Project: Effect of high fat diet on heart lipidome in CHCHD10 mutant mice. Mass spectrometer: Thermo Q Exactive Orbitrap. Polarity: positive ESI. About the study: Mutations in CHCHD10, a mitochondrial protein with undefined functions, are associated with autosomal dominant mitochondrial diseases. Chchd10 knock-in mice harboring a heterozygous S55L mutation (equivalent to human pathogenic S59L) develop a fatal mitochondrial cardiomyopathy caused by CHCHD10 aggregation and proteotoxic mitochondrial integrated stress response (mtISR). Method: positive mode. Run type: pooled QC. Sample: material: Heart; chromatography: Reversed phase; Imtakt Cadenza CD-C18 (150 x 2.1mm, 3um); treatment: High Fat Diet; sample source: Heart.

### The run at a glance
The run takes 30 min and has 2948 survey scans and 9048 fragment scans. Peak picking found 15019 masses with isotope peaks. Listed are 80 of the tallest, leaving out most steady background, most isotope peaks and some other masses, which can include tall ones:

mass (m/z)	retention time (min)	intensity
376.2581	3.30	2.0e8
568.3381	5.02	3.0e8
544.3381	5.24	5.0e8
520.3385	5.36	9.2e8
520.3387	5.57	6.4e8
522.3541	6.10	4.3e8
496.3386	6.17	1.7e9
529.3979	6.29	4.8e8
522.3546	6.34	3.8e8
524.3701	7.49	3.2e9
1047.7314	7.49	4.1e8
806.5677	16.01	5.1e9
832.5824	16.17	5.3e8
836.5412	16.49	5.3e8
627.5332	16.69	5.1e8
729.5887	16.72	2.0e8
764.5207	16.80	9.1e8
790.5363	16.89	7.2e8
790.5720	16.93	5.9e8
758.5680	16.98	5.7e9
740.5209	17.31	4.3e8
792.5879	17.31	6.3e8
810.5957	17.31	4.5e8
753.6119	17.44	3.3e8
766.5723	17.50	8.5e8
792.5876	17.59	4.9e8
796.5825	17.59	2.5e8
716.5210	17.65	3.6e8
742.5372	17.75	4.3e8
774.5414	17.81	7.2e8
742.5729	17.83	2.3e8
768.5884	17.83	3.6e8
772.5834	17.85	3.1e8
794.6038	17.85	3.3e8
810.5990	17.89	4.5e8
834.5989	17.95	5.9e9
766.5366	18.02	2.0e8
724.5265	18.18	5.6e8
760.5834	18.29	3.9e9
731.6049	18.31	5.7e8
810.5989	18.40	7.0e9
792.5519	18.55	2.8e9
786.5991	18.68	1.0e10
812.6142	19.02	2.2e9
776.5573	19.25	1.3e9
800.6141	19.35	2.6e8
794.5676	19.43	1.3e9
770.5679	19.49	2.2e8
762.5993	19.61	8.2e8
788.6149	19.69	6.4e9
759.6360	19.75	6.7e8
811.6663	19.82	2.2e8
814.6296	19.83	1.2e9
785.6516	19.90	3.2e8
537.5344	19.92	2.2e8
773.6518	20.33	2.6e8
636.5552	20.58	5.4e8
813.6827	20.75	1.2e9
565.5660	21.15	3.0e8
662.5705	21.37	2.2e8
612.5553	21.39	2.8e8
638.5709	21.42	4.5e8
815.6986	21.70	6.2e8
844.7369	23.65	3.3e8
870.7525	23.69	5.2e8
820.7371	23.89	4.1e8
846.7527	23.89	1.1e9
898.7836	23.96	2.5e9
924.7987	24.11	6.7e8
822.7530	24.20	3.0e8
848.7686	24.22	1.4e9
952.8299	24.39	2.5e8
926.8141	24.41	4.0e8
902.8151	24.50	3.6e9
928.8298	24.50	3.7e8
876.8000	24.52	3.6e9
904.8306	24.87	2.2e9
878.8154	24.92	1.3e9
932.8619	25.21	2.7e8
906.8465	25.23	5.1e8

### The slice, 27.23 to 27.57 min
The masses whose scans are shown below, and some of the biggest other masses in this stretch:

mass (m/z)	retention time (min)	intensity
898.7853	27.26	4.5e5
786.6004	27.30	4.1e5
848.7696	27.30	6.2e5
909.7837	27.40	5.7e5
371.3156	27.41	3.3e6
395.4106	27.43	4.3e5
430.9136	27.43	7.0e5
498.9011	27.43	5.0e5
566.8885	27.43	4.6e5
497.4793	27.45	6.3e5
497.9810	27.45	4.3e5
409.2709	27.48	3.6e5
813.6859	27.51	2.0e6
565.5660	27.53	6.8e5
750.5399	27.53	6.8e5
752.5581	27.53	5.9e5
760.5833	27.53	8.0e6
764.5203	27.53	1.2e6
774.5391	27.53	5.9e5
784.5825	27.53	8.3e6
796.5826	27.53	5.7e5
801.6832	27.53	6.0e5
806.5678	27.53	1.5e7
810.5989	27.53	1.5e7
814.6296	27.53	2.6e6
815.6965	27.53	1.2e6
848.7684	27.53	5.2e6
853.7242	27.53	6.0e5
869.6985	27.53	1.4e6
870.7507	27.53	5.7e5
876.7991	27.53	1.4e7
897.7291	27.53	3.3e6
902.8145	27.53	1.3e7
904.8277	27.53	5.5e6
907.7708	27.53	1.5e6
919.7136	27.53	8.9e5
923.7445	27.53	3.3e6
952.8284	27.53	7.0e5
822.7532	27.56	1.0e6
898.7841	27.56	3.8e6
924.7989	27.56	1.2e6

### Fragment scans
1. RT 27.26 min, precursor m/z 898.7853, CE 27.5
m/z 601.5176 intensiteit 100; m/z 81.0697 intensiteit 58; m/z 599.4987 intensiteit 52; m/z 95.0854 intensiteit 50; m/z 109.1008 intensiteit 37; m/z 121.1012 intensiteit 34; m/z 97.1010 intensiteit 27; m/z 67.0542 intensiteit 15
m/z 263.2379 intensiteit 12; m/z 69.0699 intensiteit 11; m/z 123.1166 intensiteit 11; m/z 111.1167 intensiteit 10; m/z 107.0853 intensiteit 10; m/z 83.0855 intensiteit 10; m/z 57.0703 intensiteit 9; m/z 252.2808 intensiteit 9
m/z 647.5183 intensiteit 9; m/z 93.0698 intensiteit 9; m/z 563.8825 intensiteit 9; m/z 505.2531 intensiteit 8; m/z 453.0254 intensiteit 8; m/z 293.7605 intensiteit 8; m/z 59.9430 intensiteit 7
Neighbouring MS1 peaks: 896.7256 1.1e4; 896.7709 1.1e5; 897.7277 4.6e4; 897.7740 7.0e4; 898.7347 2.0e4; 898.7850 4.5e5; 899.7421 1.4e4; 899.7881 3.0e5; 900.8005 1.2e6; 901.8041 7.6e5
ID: C57H104NO6+; most likely C57H100O6 as [M+NH4]+. No structure assigned. Estimated probability 0.96. Class: Glycerolipids.
Fragment ions:
- 57.0703: C4H9+
- 67.0542: C5H7+
- 69.0699: C5H9+
- 81.0697: C6H9+
- 83.0855: C6H11+
- 93.0698: C7H9+
- 95.0854: C7H11+
- 97.1010: C7H13+
- 107.0853: C8H11+
- 109.1008: C8H13+
- 111.1167: C8H15+
- 121.1012: C9H13+
- 123.1166: C9H15+
- 601.5176: C39H69O4+

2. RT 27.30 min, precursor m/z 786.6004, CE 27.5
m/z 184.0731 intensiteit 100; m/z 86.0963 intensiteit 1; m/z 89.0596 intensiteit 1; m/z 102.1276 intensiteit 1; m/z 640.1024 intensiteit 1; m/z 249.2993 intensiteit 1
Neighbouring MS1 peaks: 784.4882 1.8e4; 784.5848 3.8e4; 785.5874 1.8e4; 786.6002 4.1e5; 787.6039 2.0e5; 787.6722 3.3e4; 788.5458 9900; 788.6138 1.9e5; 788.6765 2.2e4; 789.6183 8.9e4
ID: phosphatidylcholine; PC 36:2; C44H84NO8P; [M+H]+.

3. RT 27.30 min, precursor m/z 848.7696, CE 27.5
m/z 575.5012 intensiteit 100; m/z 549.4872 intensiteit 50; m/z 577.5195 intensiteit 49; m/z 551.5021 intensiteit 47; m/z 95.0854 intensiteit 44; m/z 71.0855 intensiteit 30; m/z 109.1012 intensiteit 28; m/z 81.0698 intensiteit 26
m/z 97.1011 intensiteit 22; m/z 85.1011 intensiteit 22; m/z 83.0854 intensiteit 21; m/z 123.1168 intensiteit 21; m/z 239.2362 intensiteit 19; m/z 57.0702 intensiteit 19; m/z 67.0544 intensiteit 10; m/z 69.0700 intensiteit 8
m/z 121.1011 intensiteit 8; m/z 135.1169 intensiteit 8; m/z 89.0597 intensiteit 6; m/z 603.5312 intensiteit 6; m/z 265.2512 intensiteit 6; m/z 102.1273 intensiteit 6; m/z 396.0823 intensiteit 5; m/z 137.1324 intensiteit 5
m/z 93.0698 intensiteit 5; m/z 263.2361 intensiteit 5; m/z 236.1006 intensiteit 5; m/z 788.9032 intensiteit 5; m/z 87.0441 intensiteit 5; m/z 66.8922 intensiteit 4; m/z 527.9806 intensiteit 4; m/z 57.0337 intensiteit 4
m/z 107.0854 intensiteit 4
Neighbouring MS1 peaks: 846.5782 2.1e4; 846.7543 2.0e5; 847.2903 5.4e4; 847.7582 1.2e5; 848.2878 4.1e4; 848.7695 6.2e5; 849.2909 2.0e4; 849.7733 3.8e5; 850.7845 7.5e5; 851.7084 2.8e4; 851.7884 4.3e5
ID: Lipid: TG 50:2 (C53H98O6, [M+NH4]+). Only the total of carbons and double bonds is known.
Fragment ions:
- 57.0337: C3H5O+
- 57.0702: C4H9+
- 67.0544: C5H7+
- 69.0700: C5H9+
- 71.0855: C5H11+
- 81.0698: C6H9+
- 83.0854: C6H11+
- 85.1011: C6H13+
- 87.0441: C4H7O2+
- 93.0698: C7H9+
- 95.0854: C7H11+
- 97.1011: C7H13+
- 102.1273: C6H16N+
- 109.1012: C8H13+
- 121.1011: C9H13+
- 123.1168: C9H15+
- 135.1169: C10H15+
- 137.1324: C10H17+
- 239.2362: C16H31O+
- 263.2361: C18H31O+
- 549.4872: C35H65O4+
- 551.5021: C35H67O4+
- 575.5012: C37H67O4+
- 577.5195: C37H69O4+

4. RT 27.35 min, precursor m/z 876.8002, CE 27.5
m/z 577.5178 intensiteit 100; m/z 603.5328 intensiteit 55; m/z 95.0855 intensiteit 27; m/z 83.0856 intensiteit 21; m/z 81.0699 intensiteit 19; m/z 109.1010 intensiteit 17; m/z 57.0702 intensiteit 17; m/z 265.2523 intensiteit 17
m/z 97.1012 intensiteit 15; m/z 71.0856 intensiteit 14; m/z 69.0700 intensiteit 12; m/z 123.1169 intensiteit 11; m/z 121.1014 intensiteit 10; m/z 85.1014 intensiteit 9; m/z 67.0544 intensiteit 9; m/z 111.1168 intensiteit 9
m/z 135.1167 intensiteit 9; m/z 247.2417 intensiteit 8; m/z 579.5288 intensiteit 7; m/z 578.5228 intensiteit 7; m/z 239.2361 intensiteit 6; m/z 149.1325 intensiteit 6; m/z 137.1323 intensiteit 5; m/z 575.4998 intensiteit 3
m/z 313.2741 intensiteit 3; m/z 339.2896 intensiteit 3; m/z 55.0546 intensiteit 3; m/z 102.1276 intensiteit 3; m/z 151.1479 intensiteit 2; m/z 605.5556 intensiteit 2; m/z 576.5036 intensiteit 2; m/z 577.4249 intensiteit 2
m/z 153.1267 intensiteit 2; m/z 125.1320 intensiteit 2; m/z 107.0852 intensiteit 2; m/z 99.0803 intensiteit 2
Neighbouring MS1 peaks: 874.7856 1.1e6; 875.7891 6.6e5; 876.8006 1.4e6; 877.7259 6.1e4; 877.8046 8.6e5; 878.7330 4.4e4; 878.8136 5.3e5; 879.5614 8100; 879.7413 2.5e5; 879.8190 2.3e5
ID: Level 3: TG 52:2 | C55H102O6 | [M+NH4]+. Sum composition; the individual chains are not resolved.
Fragment ions:
- 57.0702: C4H9+
- 67.0544: C5H7+
- 69.0700: C5H9+
- 71.0856: C5H11+
- 81.0699: C6H9+
- 83.0856: C6H11+
- 85.1014: C6H13+
- 95.0855: C7H11+
- 97.1012: C7H13+
- 109.1010: C8H13+
- 111.1168: C8H15+
- 121.1014: C9H13+
- 123.1169: C9H15+
- 135.1167: C10H15+
- 137.1323: C10H17+
- 149.1325: C11H17+
- 239.2361: C16H31O+
- 247.2417: C18H31+
- 265.2523: C18H33O+
- 577.5178: C37H69O4+
- 603.5328: C39H71O4+

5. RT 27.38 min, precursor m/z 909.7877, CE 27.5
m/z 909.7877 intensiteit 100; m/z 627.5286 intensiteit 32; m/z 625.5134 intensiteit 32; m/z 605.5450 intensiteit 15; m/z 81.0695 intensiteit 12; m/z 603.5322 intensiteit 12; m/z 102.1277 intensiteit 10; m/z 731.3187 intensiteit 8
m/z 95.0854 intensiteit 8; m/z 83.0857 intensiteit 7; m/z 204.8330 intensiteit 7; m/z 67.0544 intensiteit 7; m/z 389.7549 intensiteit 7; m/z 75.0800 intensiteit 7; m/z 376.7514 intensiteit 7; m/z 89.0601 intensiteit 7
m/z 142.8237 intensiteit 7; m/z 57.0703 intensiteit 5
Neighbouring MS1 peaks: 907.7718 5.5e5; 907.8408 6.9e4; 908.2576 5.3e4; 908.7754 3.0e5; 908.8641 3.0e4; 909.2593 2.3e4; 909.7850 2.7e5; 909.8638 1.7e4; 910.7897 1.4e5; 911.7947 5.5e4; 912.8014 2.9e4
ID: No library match. No formula scored well. Fragments with one fitting formula: 102.1277 C6H16N+, 95.0854 C7H11+, 89.0601 C4H9O2+, 83.0857 C6H11+, 81.0695 C6H9+, 75.0800 C4H11O+, 67.0544 C5H7+, 57.0703 C4H9+.

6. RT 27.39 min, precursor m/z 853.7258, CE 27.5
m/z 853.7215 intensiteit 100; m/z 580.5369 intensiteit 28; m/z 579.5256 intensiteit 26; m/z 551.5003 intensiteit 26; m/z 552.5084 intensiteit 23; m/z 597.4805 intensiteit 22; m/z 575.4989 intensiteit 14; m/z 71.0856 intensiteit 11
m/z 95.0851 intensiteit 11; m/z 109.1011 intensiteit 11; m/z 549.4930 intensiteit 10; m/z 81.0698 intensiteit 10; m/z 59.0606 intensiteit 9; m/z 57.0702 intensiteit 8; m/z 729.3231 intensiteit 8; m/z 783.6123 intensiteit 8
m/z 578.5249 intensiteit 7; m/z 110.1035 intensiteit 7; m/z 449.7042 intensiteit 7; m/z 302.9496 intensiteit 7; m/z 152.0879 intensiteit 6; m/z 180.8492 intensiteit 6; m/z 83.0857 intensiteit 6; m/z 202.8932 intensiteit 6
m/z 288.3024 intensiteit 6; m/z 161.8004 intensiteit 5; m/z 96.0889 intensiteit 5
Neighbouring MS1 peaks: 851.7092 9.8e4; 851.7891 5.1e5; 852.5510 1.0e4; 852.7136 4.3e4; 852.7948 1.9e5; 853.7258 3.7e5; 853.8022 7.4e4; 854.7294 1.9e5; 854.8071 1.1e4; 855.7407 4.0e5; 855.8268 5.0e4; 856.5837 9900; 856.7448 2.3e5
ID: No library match. No formula scored well. Fragments with one fitting formula: 109.1011 C8H13+, 95.0851 C7H11+, 83.0857 C6H11+, 81.0698 C6H9+, 71.0856 C5H11+, 59.0606 C2H7N2+, 57.0702 C4H9+.

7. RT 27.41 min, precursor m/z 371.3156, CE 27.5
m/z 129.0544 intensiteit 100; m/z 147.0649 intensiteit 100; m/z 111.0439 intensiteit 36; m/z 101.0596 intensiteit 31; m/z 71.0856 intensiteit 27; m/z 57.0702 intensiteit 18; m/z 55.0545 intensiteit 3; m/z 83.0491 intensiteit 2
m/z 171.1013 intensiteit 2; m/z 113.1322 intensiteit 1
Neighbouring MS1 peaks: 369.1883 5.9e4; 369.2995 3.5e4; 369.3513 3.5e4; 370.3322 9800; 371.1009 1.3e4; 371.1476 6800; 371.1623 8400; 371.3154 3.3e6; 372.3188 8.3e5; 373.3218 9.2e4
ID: [M+H]+, C22H42O4, CCCCC(CC)COC(=O)CCCCC(=O)OCC(CC)CCCC, Di(2-ethylhexyl) adipate [level 2]. Belongs to Fatty Acyls.
Fragment ions:
- 55.0545: C4H7+
- 57.0702: C4H9+
- 71.0856: C5H11+
- 101.0596: C5H9O2+
- 111.0439: C6H7O2+
- 129.0544: C6H9O3+
- 147.0649: C6H11O4+

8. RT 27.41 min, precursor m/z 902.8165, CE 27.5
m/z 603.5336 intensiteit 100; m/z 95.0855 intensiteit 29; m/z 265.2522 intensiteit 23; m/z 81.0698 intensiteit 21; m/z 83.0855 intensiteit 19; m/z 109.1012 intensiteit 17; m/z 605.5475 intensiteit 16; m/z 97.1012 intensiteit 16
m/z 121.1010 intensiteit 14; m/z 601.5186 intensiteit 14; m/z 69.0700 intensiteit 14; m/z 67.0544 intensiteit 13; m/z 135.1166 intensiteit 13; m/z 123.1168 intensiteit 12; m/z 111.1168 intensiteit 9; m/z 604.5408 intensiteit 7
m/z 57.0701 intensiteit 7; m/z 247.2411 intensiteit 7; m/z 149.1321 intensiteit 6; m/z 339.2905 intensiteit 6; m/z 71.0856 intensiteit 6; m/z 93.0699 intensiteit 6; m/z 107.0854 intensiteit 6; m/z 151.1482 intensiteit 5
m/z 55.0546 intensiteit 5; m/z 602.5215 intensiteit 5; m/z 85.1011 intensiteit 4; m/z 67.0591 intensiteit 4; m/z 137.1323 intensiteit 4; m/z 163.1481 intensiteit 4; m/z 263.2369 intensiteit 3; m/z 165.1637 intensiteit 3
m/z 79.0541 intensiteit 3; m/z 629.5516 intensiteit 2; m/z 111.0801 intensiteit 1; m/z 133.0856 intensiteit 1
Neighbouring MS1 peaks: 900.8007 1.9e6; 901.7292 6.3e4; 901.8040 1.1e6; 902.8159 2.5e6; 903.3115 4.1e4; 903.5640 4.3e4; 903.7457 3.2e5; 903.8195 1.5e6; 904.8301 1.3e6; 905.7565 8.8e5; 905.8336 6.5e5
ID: triacylglycerol; TG 54:3; C57H104O6; [M+NH4]+.
Fragment ions:
- 55.0546: C4H7+
- 57.0701: C4H9+
- 67.0544: C5H7+
- 69.0700: C5H9+
- 71.0856: C5H11+
- 81.0698: C6H9+
- 83.0855: C6H11+
- 85.1011: C6H13+
- 93.0699: C7H9+
- 95.0855: C7H11+
- 97.1012: C7H13+
- 107.0854: C8H11+
- 109.1012: C8H13+
- 111.1168: C8H15+
- 121.1010: C9H13+
- 123.1168: C9H15+
- 135.1166: C10H15+
- 137.1323: C10H17+
- 149.1321: C11H17+
- 151.1482: C11H19+
- 247.2411: C18H31+
- 265.2522: C18H33O+
- 601.5186: C39H69O4+
- 603.5336: C39H71O4+
- 605.5475: C39H73O4+

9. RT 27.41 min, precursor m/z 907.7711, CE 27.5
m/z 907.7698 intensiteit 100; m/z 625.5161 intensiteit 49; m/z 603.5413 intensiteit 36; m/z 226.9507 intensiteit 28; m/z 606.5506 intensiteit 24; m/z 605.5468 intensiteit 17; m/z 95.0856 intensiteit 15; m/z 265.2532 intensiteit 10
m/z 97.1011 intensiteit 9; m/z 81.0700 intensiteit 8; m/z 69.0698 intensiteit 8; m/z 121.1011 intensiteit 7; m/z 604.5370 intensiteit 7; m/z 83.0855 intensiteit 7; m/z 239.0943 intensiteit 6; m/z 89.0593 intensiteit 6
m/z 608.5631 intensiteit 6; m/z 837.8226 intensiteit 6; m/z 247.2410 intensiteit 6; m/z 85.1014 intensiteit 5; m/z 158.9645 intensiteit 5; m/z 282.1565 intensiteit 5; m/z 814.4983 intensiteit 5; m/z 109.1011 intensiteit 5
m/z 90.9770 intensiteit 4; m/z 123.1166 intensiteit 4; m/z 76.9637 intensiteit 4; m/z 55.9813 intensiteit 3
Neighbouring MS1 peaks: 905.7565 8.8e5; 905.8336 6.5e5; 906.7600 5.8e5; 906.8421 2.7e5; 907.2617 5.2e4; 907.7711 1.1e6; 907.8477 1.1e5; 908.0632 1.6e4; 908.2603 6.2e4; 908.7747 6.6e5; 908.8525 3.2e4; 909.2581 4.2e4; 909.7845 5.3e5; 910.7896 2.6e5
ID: Appears at about the same time as scan 8, and the two masses fit one molecule, C57H104O6, as [M+NH4]+ there and [M+Na]+ here. That would make the ion C57H104NaO6+.
Fragment ions:
- 69.0698: C5H9+
- 81.0700: C6H9+
- 83.0855: C6H11+
- 85.1014: C6H13+
- 95.0856: C7H11+
- 97.1011: C7H13+
- 109.1011: C8H13+
- 121.1011: C9H13+
- 123.1166: C9H15+
- 247.2410: C18H31+
- 265.2532: C18H33O+
- 605.5468: C37H74NaO4+
- 907.7698: C57H104NaO6+ precursor

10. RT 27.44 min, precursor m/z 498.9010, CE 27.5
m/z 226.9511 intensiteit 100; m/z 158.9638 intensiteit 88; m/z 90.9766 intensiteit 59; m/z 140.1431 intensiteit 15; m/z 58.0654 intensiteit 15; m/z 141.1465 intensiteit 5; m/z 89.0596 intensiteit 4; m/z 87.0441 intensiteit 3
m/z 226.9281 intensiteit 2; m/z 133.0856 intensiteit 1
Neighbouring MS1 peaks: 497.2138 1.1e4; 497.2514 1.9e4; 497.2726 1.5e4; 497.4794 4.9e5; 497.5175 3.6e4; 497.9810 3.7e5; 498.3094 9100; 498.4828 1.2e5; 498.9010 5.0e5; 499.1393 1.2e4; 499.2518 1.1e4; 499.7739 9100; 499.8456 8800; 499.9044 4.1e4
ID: Reads as salt cluster ion. Estimated probability 0.96.

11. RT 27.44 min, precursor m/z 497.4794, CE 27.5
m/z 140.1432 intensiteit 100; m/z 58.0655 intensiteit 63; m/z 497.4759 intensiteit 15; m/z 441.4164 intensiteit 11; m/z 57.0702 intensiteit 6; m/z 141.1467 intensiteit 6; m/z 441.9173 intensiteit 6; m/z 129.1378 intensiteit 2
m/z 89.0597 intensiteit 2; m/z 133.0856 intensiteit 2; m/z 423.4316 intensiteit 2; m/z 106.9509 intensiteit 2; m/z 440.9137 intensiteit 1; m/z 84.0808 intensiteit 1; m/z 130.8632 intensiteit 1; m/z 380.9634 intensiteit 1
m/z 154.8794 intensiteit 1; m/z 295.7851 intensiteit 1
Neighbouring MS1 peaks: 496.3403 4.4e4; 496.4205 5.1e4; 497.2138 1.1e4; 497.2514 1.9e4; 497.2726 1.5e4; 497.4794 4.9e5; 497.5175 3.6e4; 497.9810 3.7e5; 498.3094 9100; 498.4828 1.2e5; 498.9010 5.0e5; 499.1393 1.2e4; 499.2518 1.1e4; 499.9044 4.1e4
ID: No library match. Formula candidates: C29H61N4O2+, score 0.10. Precursor loses C4H8 to 441.4164. Fragments with one fitting formula: 140.1432 C9H18N+, 58.0655 C3H8N+, 57.0702 C4H9+.

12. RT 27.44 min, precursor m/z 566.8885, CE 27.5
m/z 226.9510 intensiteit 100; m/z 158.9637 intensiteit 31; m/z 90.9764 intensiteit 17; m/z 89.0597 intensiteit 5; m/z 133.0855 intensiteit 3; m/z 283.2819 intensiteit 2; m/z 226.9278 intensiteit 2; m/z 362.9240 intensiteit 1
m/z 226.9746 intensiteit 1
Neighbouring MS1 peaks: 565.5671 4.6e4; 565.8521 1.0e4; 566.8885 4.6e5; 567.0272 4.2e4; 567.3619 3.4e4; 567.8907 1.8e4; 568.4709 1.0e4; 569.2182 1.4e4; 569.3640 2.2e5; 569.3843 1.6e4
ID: Reads as salt cluster ion. Estimated probability 0.80.

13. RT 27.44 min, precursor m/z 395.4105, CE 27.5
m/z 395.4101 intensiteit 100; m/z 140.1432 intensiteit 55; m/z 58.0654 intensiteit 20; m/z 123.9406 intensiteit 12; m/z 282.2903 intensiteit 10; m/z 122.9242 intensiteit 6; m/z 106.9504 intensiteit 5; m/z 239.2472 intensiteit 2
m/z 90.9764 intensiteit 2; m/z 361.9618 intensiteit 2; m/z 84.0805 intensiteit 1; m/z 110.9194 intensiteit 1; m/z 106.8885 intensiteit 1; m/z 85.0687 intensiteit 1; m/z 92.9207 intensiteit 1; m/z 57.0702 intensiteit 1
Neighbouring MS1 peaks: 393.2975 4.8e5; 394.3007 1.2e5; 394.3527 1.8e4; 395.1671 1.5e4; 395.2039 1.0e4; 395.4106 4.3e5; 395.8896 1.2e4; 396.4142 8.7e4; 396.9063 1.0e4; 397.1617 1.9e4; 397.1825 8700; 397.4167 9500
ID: [M+H]+ of C24H50N4; probably HALS: 61260-55-7, CC1(C)CC(NCCCCCCNC2CC(C)(C)NC(C)(C)C2)CC(C)(C)N1 or a near isomer. Estimated probability 0.72. Class: Piperidines.
Candidates for C24H50N4 [M+H]+, with the chance of each:
- HALS: 61260-55-7, CC1(C)CC(NCCCCCCNC2CC(C)(C)NC(C)(C)C2)CC(C)(C)N1, p=0.45
- CC1NC(C)(C)CC(NCCCCCCNC2CC(C)(C)NC(C)C2C)C1C, p=0.03
- CCCCCC(N)N(C1CC(C)(C)NC(C)(C)C1)C1CC(C)(C)NC(C)(C)C1, p=0.03
- other, p=0.49
Fragment ions:
- 58.0654: C3H8N+
- 140.1432: C9H18N+
- 282.2903: C17H36N3+
- 395.4101: C24H51N4+ precursor

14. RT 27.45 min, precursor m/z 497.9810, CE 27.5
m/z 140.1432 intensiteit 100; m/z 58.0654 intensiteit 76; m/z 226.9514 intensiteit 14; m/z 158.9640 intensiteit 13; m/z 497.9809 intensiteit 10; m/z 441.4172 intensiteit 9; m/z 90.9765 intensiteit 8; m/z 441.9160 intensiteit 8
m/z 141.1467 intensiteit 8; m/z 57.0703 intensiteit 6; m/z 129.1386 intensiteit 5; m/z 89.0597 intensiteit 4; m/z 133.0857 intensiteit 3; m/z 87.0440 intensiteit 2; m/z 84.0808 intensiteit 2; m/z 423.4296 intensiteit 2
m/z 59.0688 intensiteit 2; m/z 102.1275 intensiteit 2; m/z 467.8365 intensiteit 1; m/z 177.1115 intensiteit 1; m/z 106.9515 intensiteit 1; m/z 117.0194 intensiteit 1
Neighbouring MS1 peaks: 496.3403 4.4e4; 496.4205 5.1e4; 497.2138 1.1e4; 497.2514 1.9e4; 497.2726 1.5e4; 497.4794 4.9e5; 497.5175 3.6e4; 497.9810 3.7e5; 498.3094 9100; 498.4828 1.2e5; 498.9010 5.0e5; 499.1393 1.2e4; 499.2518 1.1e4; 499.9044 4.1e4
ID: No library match. No formula scored well. Fragments with one fitting formula: 140.1432 C9H18N+, 129.1386 C7H17N2+, 58.0654 C3H8N+, 57.0703 C4H9+. The spectrum may be mixed.

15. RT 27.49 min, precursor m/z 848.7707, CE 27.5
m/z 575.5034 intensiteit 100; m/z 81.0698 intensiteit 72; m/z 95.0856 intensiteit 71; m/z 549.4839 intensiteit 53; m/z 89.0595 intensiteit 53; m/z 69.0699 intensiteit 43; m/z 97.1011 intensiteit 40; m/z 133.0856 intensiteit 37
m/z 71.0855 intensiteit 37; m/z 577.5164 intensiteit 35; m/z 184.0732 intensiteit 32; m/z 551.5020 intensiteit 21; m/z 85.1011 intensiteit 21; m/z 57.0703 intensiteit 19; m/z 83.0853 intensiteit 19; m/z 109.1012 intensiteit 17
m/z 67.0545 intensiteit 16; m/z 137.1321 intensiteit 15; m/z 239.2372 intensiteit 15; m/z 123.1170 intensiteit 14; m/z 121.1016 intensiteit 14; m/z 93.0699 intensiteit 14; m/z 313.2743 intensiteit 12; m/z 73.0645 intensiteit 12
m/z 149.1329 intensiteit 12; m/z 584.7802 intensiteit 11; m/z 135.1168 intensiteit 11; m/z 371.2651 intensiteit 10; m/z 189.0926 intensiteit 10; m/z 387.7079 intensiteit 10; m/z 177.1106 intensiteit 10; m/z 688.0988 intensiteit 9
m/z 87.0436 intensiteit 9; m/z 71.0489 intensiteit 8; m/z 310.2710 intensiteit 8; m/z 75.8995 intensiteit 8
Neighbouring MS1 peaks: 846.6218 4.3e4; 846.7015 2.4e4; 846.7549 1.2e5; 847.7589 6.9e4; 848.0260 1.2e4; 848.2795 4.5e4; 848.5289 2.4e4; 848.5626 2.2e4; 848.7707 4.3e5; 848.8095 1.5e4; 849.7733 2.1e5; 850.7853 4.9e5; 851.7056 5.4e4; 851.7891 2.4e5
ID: triacylglycerol; TG 50:2; C53H98O6; [M+NH4]+.
Fragment ions:
- 57.0703: C4H9+
- 67.0545: C5H7+
- 69.0699: C5H9+
- 71.0489: C4H7O+
- 71.0855: C5H11+
- 73.0645: C4H9O+
- 81.0698: C6H9+
- 83.0853: C6H11+
- 85.1011: C6H13+
- 87.0436: C4H7O2+
- 93.0699: C7H9+
- 95.0856: C7H11+
- 97.1011: C7H13+
- 109.1012: C8H13+
- 121.1016: C9H13+
- 123.1170: C9H15+
- 135.1168: C10H15+
- 137.1321: C10H17+
- 149.1329: C11H17+
- 239.2372: C16H31O+
- 313.2743: C19H37O3+
- 551.5020: C35H67O4+
- 575.5034: C37H67O4+
- 577.5164: C37H69O4+

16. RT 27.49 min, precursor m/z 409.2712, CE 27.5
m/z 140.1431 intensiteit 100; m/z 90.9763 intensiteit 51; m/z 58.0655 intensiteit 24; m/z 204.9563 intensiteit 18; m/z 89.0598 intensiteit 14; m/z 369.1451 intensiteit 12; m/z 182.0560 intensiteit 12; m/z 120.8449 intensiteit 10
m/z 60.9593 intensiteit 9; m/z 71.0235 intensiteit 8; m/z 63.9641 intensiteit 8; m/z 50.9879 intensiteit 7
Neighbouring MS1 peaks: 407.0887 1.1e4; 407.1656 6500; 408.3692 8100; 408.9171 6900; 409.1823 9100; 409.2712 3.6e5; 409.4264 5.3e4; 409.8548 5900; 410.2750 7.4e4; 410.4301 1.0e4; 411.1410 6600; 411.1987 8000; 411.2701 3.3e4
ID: Ion formula probably C22H42KO4+. Another ion of the same compound would help confirm this. Much of the strong signal is not assigned to this ion.

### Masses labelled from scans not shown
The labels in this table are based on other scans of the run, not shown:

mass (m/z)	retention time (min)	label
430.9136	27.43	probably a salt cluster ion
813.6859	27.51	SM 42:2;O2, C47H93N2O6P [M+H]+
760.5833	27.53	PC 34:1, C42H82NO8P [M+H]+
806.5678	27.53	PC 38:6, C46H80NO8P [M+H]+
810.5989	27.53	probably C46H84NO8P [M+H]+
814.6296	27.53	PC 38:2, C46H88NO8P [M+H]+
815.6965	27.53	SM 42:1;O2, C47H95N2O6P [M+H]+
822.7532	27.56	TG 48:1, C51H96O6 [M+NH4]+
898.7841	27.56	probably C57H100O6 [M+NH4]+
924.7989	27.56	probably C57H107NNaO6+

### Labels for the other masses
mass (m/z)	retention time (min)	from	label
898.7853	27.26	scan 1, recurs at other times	probably C57H100O6 [M+NH4]+ (perhaps background, or a peak's tail)
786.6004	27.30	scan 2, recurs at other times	PC 36:2, C44H84NO8P [M+H]+ (perhaps background, or a peak's tail)
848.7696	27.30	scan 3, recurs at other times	TG 50:2, C53H98O6 [M+NH4]+ (perhaps background, or a peak's tail)
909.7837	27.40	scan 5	unknown
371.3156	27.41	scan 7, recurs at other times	putatively Di(2-ethylhexyl) adipate, C22H42O4 [M+H]+, usually a lab contaminant (perhaps background, or a peak's tail)
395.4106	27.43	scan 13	likely HALS: 61260-55-7 or an isomer, C24H50N4 [M+H]+, usually a lab contaminant
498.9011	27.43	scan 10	probably a salt cluster ion
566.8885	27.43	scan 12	probably a salt cluster ion
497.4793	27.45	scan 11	unknown
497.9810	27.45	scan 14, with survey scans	probably an isotope peak of 497.4793
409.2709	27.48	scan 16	tentatively C22H42KO4+ (the spectrum may be mixed)
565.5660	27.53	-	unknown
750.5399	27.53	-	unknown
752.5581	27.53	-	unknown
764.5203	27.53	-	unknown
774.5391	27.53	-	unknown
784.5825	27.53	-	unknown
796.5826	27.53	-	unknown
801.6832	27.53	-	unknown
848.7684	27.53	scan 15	TG 50:2, C53H98O6 [M+NH4]+
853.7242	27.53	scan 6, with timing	probably [M+Na]+ of the molecule that gives 848.7684 (TG 50:2)
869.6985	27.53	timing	probably [M+K]+ of the molecule that gives 848.7684 (TG 50:2)
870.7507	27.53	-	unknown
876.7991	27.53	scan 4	TG 52:2, C55H102O6 [M+NH4]+
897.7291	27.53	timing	probably [M+K]+ of the molecule that gives 876.7991 (TG 52:2)
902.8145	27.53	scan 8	TG 54:3, C57H104O6 [M+NH4]+
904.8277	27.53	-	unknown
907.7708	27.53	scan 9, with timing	probably [M+Na]+ of the molecule that gives 902.8145 (TG 54:3)
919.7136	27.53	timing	probably [M+K]+ of the molecule that gives 898.7841 (C57H100O6)
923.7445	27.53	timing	probably [M+K]+ of the molecule that gives 902.8145 (TG 54:3)
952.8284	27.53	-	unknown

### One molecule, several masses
- At 27.53 min, 2 masses probably come from one molecule, TG 52:2 (C55H102O6): 876.7991 [M+NH4]+ and 897.7291 [M+K]+.
- At 27.53 min, 3 masses probably come from one molecule, TG 54:3 (C57H104O6): 902.8145 [M+NH4]+, 907.7708 [M+Na]+ and 923.7445 [M+K]+.
- At 27.53 min, 3 masses probably come from one molecule, TG 50:2 (C53H98O6): 848.7684 [M+NH4]+, 853.7242 [M+Na]+ and 869.6985 [M+K]+.
- At 27.56 min, 2 masses probably come from one molecule, C57H100O6: 898.7841 [M+NH4]+ and 919.7136 [M+K]+.